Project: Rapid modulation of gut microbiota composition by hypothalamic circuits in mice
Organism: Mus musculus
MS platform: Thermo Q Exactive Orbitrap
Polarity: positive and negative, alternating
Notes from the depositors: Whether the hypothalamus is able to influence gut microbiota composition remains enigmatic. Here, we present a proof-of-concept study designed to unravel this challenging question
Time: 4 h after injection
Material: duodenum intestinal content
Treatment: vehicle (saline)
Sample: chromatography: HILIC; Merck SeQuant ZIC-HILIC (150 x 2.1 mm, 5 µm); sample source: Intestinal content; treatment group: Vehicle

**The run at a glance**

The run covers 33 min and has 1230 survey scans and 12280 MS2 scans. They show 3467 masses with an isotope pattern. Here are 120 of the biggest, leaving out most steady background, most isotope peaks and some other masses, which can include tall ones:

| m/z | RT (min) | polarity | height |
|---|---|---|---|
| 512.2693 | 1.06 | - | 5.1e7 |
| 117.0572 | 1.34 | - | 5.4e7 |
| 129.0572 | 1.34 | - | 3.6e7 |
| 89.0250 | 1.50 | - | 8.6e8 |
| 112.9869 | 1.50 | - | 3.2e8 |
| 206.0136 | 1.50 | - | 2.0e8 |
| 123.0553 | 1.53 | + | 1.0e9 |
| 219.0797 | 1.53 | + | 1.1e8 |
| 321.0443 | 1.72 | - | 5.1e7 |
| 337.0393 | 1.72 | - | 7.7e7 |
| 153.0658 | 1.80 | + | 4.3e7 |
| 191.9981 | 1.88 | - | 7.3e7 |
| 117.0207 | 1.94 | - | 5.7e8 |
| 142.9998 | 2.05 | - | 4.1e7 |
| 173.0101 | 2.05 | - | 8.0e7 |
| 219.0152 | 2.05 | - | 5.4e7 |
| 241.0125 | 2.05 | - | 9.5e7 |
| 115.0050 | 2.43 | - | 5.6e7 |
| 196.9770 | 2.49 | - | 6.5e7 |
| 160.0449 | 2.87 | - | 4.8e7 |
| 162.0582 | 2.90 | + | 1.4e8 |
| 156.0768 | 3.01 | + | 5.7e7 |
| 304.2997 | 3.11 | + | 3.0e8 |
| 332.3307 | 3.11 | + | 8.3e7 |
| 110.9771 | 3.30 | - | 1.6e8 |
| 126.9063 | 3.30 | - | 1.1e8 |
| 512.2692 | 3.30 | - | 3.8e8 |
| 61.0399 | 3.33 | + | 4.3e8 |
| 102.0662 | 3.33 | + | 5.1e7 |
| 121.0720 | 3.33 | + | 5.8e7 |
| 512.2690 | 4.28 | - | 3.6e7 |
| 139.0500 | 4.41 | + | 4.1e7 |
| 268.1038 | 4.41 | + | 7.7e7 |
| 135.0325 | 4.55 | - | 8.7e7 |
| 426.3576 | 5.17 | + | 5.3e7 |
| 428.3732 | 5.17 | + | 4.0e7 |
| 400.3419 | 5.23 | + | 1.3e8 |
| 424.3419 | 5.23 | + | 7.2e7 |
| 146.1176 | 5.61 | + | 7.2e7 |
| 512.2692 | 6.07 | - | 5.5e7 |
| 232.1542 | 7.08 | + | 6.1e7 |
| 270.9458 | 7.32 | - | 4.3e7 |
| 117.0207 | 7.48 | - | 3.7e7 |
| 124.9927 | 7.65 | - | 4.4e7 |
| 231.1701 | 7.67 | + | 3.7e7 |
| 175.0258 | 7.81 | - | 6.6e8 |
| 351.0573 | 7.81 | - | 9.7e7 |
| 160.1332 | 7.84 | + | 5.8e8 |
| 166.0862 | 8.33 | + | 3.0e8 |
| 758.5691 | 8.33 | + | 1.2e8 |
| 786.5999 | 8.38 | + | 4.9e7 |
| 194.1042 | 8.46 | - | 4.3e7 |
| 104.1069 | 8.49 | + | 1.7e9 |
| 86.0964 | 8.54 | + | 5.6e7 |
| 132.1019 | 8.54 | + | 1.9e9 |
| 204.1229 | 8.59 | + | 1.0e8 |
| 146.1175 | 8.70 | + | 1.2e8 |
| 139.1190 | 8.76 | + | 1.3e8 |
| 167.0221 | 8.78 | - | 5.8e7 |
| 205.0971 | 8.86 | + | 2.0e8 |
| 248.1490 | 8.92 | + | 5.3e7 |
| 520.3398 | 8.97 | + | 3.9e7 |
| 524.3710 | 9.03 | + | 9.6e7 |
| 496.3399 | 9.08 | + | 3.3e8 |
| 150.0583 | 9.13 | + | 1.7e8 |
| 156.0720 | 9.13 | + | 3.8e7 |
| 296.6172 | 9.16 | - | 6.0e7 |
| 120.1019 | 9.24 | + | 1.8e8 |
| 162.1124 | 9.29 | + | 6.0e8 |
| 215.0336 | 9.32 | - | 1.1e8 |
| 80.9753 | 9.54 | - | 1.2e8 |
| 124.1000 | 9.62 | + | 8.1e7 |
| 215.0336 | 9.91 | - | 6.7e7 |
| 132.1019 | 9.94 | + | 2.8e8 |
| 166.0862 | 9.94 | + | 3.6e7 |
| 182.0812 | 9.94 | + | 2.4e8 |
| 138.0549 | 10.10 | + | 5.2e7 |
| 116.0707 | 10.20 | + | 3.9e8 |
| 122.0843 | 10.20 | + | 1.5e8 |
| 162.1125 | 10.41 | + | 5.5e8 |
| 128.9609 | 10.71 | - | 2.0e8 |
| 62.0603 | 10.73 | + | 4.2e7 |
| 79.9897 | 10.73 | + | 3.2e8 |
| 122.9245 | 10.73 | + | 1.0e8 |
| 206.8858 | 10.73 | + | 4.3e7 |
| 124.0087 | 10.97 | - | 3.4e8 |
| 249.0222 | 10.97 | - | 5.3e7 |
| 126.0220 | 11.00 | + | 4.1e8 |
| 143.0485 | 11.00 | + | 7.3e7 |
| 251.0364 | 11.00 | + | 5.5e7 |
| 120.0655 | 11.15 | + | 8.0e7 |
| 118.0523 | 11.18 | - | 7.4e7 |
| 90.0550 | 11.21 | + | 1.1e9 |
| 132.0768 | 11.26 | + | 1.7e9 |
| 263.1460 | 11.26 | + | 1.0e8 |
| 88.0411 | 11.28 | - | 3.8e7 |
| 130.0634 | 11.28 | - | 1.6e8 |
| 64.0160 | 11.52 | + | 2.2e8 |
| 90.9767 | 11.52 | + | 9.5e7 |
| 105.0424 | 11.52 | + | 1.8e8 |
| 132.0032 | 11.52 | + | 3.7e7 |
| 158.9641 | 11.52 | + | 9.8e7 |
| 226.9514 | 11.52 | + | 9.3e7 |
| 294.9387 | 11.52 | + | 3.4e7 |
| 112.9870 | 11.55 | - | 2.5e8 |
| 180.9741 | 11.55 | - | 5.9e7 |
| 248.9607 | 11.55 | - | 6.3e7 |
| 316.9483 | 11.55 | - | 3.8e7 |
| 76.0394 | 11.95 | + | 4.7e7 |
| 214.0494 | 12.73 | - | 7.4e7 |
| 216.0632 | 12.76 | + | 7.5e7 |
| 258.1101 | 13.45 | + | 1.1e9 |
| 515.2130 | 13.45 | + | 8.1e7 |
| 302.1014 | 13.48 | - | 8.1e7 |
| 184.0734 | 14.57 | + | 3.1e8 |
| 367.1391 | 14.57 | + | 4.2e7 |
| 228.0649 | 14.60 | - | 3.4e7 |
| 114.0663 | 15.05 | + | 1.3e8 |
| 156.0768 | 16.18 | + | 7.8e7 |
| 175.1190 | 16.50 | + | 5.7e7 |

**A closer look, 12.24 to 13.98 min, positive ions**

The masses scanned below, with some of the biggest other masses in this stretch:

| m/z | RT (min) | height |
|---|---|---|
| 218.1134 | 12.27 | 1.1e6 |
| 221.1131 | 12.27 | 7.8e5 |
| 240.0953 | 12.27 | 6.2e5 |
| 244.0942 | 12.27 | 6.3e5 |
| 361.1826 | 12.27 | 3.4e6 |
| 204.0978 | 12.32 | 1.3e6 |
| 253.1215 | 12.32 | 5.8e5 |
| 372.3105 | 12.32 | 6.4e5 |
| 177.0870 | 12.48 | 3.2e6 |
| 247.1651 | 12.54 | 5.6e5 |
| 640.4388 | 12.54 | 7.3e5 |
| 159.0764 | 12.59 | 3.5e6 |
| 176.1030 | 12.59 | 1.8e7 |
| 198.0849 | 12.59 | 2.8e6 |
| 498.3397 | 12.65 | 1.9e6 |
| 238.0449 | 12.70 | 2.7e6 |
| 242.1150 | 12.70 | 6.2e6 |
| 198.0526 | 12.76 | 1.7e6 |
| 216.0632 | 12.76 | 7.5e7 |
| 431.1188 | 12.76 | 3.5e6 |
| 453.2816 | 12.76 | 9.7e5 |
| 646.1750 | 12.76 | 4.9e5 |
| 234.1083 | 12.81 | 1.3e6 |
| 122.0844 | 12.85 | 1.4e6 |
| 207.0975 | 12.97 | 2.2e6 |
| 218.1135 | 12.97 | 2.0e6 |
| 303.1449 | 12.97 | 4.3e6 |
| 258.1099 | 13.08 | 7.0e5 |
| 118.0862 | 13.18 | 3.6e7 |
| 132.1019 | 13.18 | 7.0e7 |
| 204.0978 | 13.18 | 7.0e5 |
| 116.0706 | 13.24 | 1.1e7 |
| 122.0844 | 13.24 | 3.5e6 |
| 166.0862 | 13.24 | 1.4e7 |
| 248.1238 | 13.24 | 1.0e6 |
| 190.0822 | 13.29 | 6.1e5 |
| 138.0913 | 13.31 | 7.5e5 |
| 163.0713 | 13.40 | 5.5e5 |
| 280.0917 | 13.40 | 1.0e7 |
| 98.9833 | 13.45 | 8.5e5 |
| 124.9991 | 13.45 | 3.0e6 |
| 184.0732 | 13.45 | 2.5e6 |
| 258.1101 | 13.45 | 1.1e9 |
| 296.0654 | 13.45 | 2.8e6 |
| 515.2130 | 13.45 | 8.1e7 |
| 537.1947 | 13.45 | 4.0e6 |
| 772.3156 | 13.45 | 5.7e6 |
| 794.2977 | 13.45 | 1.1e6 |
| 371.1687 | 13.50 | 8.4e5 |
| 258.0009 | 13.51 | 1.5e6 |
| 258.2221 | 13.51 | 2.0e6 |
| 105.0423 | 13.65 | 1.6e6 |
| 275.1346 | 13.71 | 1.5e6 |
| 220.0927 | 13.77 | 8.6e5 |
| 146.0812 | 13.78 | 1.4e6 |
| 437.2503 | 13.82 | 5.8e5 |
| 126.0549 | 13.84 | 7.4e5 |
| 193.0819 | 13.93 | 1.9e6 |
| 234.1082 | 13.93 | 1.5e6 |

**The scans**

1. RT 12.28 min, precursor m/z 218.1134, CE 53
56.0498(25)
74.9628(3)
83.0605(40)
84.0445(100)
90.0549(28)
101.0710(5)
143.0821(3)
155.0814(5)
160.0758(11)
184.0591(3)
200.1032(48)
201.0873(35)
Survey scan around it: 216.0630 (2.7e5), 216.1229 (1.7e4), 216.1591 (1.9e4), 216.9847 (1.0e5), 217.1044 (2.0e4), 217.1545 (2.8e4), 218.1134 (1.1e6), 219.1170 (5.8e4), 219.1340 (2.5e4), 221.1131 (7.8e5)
C8H16N3O4+; most likely C8H15N3O4 as [M+H]+. No structure assigned. Estimated probability 0.99.
Possible structures for C8H15N3O4 [M+H]+ (probability):
  H-Gln-Ala-OH, CC(NC(=O)C(N)CCC(N)=O)C(=O)O (43%)
  none of these (57%)
Assigned peaks:
  56.0498 C3H6N+
  83.0605 C4H7N2+
  84.0445 C4H6NO+
  90.0549 C3H8NO2+
  101.0710 C4H9N2O+
  155.0814 C7H11N2O2+ loss of CH5NO2
  200.1032 C8H14N3O3+ loss of H2O
  201.0873 C8H13N2O4+ loss of NH3

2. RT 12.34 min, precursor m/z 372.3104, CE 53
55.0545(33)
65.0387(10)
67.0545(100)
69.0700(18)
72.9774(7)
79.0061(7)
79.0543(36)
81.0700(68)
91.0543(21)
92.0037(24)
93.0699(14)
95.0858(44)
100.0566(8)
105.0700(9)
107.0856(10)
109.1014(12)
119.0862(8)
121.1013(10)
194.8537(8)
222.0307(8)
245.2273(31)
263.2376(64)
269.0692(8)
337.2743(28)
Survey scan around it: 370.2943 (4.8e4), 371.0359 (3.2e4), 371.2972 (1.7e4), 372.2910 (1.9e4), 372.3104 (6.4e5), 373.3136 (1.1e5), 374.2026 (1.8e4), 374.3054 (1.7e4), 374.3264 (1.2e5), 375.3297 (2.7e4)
A weak lead: MG 18:2, C21H38O4, [M+NH4]+. Estimated probability 0.50.
Assigned peaks:
  55.0545 C4H7+
  65.0387 C5H5+
  67.0545 C5H7+
  69.0700 C5H9+
  79.0543 C6H7+
  81.0700 C6H9+
  91.0543 C7H7+
  93.0699 C7H9+
  95.0858 C7H11+
  105.0700 C8H9+
  107.0856 C8H11+
  109.1014 C8H13+
  119.0862 C9H11+
  121.1013 C9H13+
  245.2273 C18H29+
  263.2376 C18H31O+
  337.2743 C21H37O3+ loss of H2O + NH3

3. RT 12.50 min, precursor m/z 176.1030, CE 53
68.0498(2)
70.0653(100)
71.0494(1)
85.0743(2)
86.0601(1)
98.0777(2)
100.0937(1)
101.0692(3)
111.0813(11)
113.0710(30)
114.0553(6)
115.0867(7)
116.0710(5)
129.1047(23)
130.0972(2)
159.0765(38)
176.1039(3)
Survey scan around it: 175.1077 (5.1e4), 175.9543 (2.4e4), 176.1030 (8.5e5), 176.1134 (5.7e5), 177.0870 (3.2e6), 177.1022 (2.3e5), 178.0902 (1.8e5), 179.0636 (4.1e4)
C6H13N3O3, seen as [M+H]+. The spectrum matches Citrulline, NC(=O)NCCCC(N)C(=O)O (MSI level 2).
Assigned peaks:
  70.0653 C4H8N+
  113.0710 C5H9N2O+ loss of CH5NO2
  114.0553 C5H8NO2+ loss of CH6N2O
  115.0867 C5H11N2O+ loss of CH3NO2
  116.0710 C5H10NO2+ from *CCCC(N)C(=O)O
  159.0765 C6H11N2O3+ loss of NH3
  176.1039 C6H14N3O3+ (precursor)

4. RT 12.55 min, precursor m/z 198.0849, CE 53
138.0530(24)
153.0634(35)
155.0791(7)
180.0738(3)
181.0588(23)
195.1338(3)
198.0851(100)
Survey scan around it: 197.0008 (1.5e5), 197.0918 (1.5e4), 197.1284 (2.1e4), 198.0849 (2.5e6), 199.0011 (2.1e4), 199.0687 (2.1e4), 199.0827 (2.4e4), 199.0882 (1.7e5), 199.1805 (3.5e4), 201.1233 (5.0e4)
Comes out with scan 3, and together they fit one molecule, C6H13N3O3, as [M+H]+ there and [M+Na]+ here. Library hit: Citrulline; C6H13N3O3; [M+Na]+; NC(=O)NCCCC(N)C(=O)O.
Assigned peaks:
  138.0530 C5H9NNaO2+ loss of CH4N2O
  153.0634 C5H10N2NaO2+ loss of CH3NO
  155.0791 C5H12N2NaO2+ loss of HNCO
  180.0738 C6H11N3NaO2+ loss of H2O
  181.0588 C6H10N2NaO3+ loss of NH3
  198.0851 C6H13N3NaO3+ (precursor)

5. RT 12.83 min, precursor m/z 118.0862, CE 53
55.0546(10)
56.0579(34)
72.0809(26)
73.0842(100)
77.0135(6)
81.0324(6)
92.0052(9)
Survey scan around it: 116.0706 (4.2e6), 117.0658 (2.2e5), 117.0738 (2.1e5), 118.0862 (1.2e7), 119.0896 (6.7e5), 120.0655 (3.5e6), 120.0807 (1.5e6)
Composition C5H12NO2+; not identified further. Some main peaks are unassigned, so the spectrum may be mixed.

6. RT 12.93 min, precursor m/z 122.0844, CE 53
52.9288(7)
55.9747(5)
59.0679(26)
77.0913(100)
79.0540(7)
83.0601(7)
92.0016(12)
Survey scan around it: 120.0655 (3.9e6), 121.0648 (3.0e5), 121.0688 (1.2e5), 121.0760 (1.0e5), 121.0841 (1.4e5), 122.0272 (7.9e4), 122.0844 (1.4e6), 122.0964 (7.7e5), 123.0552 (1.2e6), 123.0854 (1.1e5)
Fragments with one fitting formula: 83.0601 C4H7N2+, 79.0540 C6H7+. Formula: undetermined. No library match.

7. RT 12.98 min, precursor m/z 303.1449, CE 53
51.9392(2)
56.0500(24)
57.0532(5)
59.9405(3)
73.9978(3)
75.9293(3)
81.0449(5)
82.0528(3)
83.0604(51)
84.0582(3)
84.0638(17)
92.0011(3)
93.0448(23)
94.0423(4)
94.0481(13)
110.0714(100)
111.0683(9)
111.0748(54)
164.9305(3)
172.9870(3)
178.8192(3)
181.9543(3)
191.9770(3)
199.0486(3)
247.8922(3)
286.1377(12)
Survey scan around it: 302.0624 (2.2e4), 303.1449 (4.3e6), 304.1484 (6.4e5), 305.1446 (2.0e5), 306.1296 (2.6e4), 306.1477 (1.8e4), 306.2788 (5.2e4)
C15H19N4O3+; most likely C15H18N4O3 as [M+H]+. No structure assigned. Estimated probability 0.97.
Possible structures for C15H18N4O3 [M+H]+ (probability):
  Histidinyl-Phenylalanine, NC(Cc1cnc[nH]1)C(=O)NC(Cc1ccccc1)C(=O)O (15%)
  none of these (85%)
Assigned peaks:
  56.0500 C3H6N+
  81.0449 C4H5N2+
  83.0604 C4H7N2+
  93.0448 C5H5N2+
  110.0714 C5H8N3+

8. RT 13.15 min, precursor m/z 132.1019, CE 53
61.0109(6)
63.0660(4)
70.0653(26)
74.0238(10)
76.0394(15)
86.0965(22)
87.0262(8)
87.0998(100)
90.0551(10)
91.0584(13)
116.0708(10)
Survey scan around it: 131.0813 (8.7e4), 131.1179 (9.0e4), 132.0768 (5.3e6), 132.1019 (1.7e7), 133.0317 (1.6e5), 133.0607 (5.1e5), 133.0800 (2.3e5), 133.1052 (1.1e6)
C6H14NO2+; most likely C6H13NO2 as [M+H]+. No structure assigned. Some main peaks are unassigned, so the spectrum may be mixed.

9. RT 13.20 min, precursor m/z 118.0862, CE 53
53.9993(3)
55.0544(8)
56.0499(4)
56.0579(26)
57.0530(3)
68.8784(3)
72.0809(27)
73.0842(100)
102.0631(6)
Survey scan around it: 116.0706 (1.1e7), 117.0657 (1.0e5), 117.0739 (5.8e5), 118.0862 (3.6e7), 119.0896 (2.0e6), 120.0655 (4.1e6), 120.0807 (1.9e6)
Composition C5H12NO2+; not identified further. Some main peaks are unassigned, so the spectrum may be mixed.

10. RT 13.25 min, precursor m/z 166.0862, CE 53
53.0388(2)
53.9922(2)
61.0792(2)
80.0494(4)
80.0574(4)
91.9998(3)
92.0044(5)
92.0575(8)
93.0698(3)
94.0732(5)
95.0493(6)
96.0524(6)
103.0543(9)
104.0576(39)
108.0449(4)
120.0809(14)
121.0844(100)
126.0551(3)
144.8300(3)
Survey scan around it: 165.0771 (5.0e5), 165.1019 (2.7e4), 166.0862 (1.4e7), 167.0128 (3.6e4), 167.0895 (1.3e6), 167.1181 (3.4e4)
Composition C9H12NO2+; not identified further. Some main peaks are unassigned, so the spectrum may be mixed.

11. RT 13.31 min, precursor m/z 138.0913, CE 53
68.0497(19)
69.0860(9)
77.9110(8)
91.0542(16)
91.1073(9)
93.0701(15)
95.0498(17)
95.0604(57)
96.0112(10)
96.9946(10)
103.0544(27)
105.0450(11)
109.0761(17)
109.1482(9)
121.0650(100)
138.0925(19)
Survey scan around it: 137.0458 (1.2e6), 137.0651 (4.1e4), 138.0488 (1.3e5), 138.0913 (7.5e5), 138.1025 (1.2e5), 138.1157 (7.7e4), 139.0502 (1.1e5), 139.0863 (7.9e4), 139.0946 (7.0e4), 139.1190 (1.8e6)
C8H12NO+; most likely C8H11NO as [M+H]+. No structure assigned. This scan alone may not settle the call. Estimated probability 0.92.
Possible structures for C8H11NO [M+H]+ (probability):
  Tyramine, NCCc1ccc(O)cc1 (35%)
  m-Tyramine, NCCc1cccc(O)c1 (4%)
  2-(2-aminoethyl)phenol, NCCc1ccccc1O (3%)
  none of these (58%)
Assigned peaks:
  68.0497 C4H6N+ loss of C4H6O
  91.0542 C7H7+ loss of CH5NO
  93.0701 C7H9+ loss of CH3NO
  95.0498 C6H7O+ loss of C2H5N
  103.0544 C8H7+ loss of H2O + NH3
  121.0650 C8H9O+ loss of NH3
  138.0925 C8H12NO+ (precursor)

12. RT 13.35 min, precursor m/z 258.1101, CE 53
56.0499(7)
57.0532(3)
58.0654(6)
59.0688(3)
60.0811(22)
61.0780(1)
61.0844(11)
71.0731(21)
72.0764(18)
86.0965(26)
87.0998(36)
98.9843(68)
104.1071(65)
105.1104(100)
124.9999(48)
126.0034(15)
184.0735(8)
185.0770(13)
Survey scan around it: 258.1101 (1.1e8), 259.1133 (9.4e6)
Composition C8H21NO6P+; not identified further. Estimated probability 1.00. Class: Glycerophospholipids.
Assigned peaks:
  56.0499 C3H6N+
  58.0654 C3H8N+
  60.0811 C3H10N+
  86.0965 C5H12N+
  98.9843 H4O4P+
  104.1071 C5H14NO+
  124.9999 C2H6O4P+
  184.0735 C5H15NO4P+ loss of C3H6O2

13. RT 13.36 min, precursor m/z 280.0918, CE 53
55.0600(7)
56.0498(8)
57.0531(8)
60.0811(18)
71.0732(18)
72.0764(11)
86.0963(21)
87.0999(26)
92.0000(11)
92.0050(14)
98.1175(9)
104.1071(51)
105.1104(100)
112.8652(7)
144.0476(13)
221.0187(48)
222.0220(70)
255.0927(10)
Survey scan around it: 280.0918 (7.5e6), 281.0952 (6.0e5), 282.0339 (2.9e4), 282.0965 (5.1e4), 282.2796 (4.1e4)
Appears at about the same time as scan 12, and together they fit one molecule, C8H20NO6P, as [M+H]+ there and [M+Na]+ here. So this ion is probably C8H20NNaO6P+.

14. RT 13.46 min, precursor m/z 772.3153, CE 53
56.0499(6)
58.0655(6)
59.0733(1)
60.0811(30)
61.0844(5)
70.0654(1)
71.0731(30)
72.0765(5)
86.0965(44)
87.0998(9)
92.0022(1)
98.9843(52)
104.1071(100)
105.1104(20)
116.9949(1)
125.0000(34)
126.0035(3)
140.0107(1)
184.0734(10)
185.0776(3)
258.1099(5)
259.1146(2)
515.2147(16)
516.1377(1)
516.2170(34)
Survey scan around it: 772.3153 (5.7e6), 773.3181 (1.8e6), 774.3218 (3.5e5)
Fragments with one fitting formula: 104.1071 C5H14NO+, 86.0965 C5H12N+, 60.0811 C3H10N+, 58.0655 C3H8N+, 56.0499 C3H6N+. Commonly read as 104.1071 (choline), though other structures fit. Formula: undetermined. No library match.

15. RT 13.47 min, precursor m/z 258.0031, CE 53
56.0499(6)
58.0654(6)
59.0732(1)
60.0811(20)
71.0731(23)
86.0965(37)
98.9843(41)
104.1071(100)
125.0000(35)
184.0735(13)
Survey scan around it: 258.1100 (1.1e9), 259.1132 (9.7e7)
Fragments with one fitting formula: 56.0499 C3H6N+. Formula: undetermined. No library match. The spectrum may be mixed.

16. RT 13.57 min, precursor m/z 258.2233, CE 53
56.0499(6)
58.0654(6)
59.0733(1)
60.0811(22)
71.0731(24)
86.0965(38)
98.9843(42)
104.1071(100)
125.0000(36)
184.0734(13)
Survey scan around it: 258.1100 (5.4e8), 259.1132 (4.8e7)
Fragments with one fitting formula: 86.0965 C5H12N+, 60.0811 C3H10N+, 58.0654 C3H8N+, 56.0499 C3H6N+. Formula: undetermined. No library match. The spectrum may be mixed.

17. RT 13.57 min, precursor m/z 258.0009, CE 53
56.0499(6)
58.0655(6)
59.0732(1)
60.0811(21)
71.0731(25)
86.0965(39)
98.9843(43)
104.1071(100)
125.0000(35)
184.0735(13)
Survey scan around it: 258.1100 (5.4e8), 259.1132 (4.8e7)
Fragments with one fitting formula: 56.0499 C3H6N+. Formula: undetermined. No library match. The spectrum may be mixed.

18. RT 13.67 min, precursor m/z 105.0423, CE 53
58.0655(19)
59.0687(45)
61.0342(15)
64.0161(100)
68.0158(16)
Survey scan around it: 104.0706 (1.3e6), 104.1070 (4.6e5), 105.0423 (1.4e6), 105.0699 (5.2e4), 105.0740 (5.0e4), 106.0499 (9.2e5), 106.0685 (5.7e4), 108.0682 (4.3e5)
Best ion formula, uncertain: C4H6N2Na+. Estimated probability 0.51.
Assigned peaks:
  64.0161 C2H3NNa+ loss of C2H3N

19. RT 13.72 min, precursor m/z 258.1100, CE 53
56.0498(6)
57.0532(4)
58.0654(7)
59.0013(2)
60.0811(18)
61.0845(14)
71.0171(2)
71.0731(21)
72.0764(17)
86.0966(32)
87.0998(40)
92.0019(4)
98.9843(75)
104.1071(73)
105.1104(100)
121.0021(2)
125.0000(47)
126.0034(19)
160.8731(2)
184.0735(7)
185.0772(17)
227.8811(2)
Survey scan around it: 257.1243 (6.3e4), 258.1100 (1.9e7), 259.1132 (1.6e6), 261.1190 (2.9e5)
Composition C8H21NO6P+; not identified further. Estimated probability 1.00.
Assigned peaks:
  56.0498 C3H6N+
  58.0654 C3H8N+
  60.0811 C3H10N+
  86.0966 C5H12N+
  98.9843 H4O4P+
  104.1071 C5H14NO+
  125.0000 C2H6O4P+
  184.0735 C5H15NO4P+ loss of C3H6O2

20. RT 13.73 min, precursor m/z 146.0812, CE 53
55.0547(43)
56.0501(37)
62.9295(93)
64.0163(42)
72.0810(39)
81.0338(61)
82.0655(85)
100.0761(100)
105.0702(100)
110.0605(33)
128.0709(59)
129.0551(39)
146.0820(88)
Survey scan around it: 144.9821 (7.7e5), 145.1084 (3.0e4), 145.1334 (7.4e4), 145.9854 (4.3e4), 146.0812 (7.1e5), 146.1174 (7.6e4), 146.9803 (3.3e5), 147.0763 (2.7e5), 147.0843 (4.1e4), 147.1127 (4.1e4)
Composition C6H12NO3+; not identified further. Estimated probability 1.00.
Assigned peaks:
  55.0547 C4H7+ loss of C2H5NO3
  56.0501 C3H6N+ loss of C3H6O3
  72.0810 C4H10N+ loss of C2H2O3
  81.0338 C5H5O+
  82.0655 C5H8N+ loss of CH2O2 + H2O
  100.0761 C5H10NO+ loss of CH2O2
  110.0605 C6H8NO+ loss of 2 H2O
  128.0709 C6H10NO2+ loss of H2O
  129.0551 C6H9O3+ loss of NH3
  146.0820 C6H12NO3+ (precursor)

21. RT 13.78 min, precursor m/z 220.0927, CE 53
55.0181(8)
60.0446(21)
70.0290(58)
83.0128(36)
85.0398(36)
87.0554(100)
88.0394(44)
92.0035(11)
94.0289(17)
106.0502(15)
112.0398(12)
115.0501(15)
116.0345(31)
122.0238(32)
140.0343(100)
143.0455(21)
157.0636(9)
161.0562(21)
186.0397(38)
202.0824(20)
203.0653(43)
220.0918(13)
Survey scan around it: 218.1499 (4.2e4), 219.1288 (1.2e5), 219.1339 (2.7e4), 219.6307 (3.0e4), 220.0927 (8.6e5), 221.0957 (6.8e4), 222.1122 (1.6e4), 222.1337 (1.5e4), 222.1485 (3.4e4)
[M+H]+ of C7H13N3O5; a weak lead is Asparaginyl-Serine, NC(=O)CC(N)C(=O)NC(CO)C(=O)O or something close to it. Estimated probability 0.65.
Assigned peaks:
  55.0181 C3H3O+
  60.0446 C2H6NO+
  70.0290 C3H4NO+
  83.0128 C4H3O2+
  85.0398 C3H5N2O+
  87.0554 C3H7N2O+
  88.0394 C3H6NO2+
  94.0289 C5H4NO+
  106.0502 C3H8NO3+
  112.0398 C5H6NO2+
  115.0501 C4H7N2O2+
  116.0345 C4H6NO3+
  122.0238 C6H4NO2+
  140.0343 C6H6NO3+
  143.0455 C5H7N2O3+ loss of C2H7NO2
  161.0562 C5H9N2O4+ loss of C2H5NO
  202.0824 C7H12N3O4+ loss of H2O
  220.0918 C7H14N3O5+ (precursor)

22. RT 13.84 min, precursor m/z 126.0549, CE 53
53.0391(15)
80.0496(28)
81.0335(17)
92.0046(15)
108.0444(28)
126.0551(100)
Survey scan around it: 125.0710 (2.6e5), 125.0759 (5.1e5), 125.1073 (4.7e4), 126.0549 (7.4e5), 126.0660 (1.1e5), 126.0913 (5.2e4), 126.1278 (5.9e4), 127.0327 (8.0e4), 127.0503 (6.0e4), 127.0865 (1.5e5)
C6H8NO2+; most likely C6H7NO2 as [M+H]+. No structure assigned. Estimated probability 0.98.
Possible structures for C6H7NO2 [M+H]+ (probability):
  4-Aminocatechol, Nc1ccc(O)c(O)c1 (6%)
  3-aminobenzene-1,2-diol, Nc1cccc(O)c1O (4%)
  none of these (90%)
Assigned peaks:
  53.0391 C4H5+ loss of C2H3NO2
  80.0496 C5H6N+ loss of CH2O2
  81.0335 C5H5O+ loss of CH3NO
  108.0444 C6H6NO+ loss of H2O
  126.0551 C6H8NO2+ (precursor)

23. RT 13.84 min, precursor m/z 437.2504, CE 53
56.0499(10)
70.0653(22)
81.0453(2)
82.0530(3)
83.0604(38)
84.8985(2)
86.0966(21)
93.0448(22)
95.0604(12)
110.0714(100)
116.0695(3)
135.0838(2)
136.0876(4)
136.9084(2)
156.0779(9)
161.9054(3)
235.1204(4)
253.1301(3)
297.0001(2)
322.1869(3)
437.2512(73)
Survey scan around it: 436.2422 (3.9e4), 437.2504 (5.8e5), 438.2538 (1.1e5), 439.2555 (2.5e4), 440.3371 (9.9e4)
C20H33N6O5+; most likely C20H32N6O5 as [M+H]+. No structure assigned. Estimated probability 0.99.
Possible structures for C20H32N6O5 [M+H]+ (probability):
  CC(C)CC(N)C(=O)NC(C)C(=O)NC(Cc1cnc[nH]1)C(=O)N1CCCC1C(=O)O (in silico) (9%)
  CCC(C)C(N)C(=O)NC(C)C(=O)NC(Cc1cnc[nH]1)C(=O)N1CCCC1C(=O)O (in silico) (4%)
  none of these (87%)
Assigned peaks:
  56.0499 C3H6N+
  70.0653 C4H8N+
  83.0604 C4H7N2+
  86.0966 C5H12N+
  93.0448 C5H5N2+
  95.0604 C5H7N2+
  110.0714 C5H8N3+
  136.0876 C7H10N3+
  437.2512 C20H33N6O5+ (precursor)

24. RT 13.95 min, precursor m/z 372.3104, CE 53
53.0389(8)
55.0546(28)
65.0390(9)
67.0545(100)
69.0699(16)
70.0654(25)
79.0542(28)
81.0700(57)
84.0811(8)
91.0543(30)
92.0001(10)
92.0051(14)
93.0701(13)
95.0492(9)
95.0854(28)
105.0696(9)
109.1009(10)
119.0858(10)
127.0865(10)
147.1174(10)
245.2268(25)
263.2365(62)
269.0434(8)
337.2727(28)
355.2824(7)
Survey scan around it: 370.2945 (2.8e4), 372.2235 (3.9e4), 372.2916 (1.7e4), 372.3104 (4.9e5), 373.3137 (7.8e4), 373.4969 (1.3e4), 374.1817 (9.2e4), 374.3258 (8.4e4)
Composition C21H42NO4+; not identified further. Estimated probability 0.99.
Assigned peaks:
  53.0389 C4H5+
  55.0546 C4H7+
  65.0390 C5H5+
  67.0545 C5H7+
  69.0699 C5H9+
  79.0542 C6H7+
  81.0700 C6H9+
  91.0543 C7H7+
  93.0701 C7H9+
  95.0492 C6H7O+
  95.0854 C7H11+
  105.0696 C8H9+
  109.1009 C8H13+
  119.0858 C9H11+
  147.1174 C11H15+
  245.2268 C18H29+
  263.2365 C18H31O+

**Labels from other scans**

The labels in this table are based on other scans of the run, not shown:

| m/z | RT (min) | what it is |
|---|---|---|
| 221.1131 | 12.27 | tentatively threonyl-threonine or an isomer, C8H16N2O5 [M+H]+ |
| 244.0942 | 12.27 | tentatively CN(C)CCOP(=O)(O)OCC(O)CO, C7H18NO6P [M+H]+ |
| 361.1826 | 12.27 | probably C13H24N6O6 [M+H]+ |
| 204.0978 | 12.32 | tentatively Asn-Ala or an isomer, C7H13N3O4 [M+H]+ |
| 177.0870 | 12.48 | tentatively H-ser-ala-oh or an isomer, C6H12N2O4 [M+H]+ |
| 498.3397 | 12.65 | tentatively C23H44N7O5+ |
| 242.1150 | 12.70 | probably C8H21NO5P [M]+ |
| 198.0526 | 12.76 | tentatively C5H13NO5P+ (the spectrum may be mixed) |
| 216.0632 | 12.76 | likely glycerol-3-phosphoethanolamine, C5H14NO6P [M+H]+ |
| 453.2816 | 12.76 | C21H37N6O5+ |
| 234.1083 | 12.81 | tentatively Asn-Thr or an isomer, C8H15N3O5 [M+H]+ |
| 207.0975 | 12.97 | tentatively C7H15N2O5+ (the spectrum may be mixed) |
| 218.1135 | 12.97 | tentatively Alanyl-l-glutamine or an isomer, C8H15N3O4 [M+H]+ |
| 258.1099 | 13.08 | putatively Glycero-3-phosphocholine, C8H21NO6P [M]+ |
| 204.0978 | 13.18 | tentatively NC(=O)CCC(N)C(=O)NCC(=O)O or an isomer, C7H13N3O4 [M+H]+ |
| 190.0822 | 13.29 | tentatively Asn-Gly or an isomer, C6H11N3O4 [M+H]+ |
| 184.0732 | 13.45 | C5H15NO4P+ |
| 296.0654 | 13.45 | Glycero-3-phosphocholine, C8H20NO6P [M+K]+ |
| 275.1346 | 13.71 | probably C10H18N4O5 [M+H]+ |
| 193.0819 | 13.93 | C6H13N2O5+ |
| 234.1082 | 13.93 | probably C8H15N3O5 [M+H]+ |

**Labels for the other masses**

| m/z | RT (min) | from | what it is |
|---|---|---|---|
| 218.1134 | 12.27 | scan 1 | probably C8H15N3O4 [M+H]+ |
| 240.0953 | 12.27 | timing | probably [M+Na]+ of the molecule that gives 218.1134 (C8H15N3O4) |
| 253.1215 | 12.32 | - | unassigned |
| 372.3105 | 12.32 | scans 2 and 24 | tentatively MG 18:2, C21H38O4 [M+NH4]+ |
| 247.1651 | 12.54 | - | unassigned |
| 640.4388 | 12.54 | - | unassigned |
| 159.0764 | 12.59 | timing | probably [M+H-NH3]+ of the molecule that gives 176.1030 (putatively Citrulline) |
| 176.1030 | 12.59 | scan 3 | putatively Citrulline, C6H13N3O3 [M+H]+ |
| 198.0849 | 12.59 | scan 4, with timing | probably [M+Na]+ of the molecule that gives 176.1030 (putatively Citrulline) |
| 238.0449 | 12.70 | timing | probably [M+Na]+ of the molecule that gives 216.0632 (likely glycerol-3-phosphoethanolamine) |
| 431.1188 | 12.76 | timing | probably [2M+H]+ of the molecule that gives 216.0632 (likely glycerol-3-phosphoethanolamine) |
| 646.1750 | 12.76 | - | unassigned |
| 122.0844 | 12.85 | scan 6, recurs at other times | unassigned (perhaps background, or a peak's tail) |
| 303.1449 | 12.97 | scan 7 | probably C15H18N4O3 [M+H]+ |
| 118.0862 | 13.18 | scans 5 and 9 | probably C5H12NO2+ (the spectrum may be mixed) |
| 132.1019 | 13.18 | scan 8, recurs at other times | probably C6H13NO2 [M+H]+ (the spectrum may be mixed) (perhaps background, or a peak's tail) |
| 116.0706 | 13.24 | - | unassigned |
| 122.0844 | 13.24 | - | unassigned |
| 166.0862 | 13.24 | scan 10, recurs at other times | probably C9H12NO2+ (the spectrum may be mixed) (perhaps background, or a peak's tail) |
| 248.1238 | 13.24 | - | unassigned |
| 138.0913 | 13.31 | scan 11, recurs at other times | probably C8H11NO [M+H]+ (perhaps background, or a peak's tail) |
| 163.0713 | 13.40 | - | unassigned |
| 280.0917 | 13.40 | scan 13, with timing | probably [M+Na]+ of the molecule that gives 296.0654 (Glycero-3-phosphocholine) |
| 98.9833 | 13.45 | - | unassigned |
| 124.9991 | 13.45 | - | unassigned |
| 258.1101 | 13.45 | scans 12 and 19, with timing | probably [M+H]+ of the molecule that gives 296.0654 (Glycero-3-phosphocholine) |
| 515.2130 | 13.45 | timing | probably [2M+H]+ of the molecule that gives 296.0654 (Glycero-3-phosphocholine) |
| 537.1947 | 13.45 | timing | probably [2M+Na]+ of the molecule that gives 296.0654 (Glycero-3-phosphocholine) |
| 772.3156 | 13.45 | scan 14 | unassigned |
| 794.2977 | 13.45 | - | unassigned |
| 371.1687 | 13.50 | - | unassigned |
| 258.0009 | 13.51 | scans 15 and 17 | unassigned |
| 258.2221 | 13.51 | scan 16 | unassigned |
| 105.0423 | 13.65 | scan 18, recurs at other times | tentatively C4H6N2Na+ (perhaps background, or a peak's tail) |
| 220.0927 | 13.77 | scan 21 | tentatively Asparaginyl-Serine or an isomer, C7H13N3O5 [M+H]+ |
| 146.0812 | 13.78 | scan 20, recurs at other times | C6H12NO3+ (perhaps background, or a peak's tail) |
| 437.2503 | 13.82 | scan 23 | probably C20H32N6O5 [M+H]+ |
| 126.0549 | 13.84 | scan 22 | probably C6H7NO2 [M+H]+ |

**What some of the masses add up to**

- At 12.27 min, 2 masses probably come from one molecule, C8H15N3O4: 218.1134 [M+H]+ and 240.0953 [M+Na]+.
- At 12.59 min, 3 masses probably come from one molecule, putatively Citrulline (C6H13N3O3): 176.1030 [M+H]+, 198.0849 [M+Na]+ and 159.0764 [M+H-NH3]+.
- At 12.76 min, 3 masses probably come from one molecule, likely glycerol-3-phosphoethanolamine (C5H14NO6P): 216.0632 [M+H]+, 238.0449 [M+Na]+ and 431.1188 [2M+H]+.
- At 13.45 min, 5 masses probably come from one molecule, Glycero-3-phosphocholine (C8H20NO6P): 296.0654 [M+K]+, 258.1101 [M+H]+, 280.0917 [M+Na]+, 515.2130 [2M+H]+ and 537.1947 [2M+Na]+.